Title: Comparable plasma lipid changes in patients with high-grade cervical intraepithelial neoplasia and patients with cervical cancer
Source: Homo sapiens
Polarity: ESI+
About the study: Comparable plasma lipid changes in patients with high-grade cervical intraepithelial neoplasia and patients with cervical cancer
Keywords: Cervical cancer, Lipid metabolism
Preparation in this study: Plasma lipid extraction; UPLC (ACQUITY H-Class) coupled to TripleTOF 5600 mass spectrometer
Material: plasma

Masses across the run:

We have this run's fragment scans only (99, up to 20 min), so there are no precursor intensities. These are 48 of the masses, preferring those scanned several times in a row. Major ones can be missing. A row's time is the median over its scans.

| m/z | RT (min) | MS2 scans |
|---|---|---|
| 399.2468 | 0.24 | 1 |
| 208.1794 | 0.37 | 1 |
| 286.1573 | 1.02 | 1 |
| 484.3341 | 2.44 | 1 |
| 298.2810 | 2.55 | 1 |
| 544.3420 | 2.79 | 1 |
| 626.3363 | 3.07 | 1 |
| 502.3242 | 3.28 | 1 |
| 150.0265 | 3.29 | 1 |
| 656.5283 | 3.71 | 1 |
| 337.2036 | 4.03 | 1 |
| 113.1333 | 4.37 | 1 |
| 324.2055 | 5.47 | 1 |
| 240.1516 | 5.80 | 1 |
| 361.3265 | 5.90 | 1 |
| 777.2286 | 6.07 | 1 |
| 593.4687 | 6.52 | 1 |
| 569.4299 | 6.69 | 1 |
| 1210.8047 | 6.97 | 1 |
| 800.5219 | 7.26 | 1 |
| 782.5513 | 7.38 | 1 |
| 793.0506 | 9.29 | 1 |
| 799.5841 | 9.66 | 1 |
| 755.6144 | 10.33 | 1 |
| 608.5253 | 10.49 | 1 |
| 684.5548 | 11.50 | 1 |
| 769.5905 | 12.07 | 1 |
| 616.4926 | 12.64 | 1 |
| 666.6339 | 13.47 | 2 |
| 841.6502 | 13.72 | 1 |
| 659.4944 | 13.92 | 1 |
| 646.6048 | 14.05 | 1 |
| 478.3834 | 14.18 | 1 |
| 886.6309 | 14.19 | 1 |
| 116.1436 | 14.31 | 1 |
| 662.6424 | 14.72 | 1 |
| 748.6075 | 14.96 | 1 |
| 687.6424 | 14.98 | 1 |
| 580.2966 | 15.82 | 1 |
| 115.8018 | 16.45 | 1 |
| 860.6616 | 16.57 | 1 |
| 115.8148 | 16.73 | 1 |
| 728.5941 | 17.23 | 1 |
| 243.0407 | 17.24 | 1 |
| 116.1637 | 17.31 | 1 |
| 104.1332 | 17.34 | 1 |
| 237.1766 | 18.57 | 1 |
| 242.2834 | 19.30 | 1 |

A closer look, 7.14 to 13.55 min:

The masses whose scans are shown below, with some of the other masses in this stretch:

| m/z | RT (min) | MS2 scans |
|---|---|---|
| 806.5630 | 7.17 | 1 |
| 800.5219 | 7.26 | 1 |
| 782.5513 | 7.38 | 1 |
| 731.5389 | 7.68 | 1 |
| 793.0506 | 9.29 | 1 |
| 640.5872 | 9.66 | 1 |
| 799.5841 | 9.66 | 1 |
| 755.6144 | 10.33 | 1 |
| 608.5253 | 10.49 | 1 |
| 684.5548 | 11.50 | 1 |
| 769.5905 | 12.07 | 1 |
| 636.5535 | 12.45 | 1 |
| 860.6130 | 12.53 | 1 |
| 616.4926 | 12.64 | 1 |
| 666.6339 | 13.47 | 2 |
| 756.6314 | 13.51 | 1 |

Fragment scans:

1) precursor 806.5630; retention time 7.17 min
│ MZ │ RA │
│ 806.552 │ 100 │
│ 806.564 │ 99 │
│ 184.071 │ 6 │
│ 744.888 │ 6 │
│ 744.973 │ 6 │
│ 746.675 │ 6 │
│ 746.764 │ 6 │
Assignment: Best ion formula, uncertain: C46H81NO8P+.

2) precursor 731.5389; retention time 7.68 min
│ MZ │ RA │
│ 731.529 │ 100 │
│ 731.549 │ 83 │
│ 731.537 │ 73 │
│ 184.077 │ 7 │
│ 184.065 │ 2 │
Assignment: Tentatively the lipid PC 32:2 (C40H76NO8P, [M+H]+). What was isolated is the M+1 isotope of that ion.

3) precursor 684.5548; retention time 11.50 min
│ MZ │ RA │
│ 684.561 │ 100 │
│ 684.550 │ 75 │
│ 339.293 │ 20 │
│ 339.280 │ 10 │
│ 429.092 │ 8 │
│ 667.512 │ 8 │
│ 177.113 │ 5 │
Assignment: Best ion formula, uncertain: C43H74NO5+.

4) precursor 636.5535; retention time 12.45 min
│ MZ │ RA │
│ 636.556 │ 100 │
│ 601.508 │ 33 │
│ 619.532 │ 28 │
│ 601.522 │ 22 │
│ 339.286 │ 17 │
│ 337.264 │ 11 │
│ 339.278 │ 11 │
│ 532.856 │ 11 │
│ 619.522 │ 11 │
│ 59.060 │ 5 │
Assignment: Best ion formula, uncertain: C39H74NO5+.

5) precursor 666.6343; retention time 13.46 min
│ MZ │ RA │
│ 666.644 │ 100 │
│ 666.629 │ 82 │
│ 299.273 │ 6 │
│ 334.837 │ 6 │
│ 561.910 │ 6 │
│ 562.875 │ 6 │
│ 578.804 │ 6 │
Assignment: Likely inorganic or metal-containing ion.

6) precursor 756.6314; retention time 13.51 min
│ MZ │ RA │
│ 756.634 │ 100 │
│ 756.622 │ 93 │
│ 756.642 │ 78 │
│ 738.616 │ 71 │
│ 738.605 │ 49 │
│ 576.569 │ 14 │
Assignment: Best ion formula, uncertain: C44H86NO8+. A better scan would help confirm this.

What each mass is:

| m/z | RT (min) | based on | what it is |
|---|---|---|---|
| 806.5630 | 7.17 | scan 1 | tentatively C46H81NO8P+ |
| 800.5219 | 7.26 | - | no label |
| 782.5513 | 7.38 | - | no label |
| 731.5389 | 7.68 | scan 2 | perhaps an isotope peak of C40H77NO8P+ |
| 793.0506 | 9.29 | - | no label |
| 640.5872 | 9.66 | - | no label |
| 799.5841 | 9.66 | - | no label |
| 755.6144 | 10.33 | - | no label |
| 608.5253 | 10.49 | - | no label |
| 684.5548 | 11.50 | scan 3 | tentatively C43H74NO5+ |
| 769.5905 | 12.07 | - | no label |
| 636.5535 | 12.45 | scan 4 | tentatively C39H74NO5+ |
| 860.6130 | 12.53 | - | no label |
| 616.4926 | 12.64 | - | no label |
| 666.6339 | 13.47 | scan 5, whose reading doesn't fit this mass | no label |
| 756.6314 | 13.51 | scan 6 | tentatively C44H86NO8+ |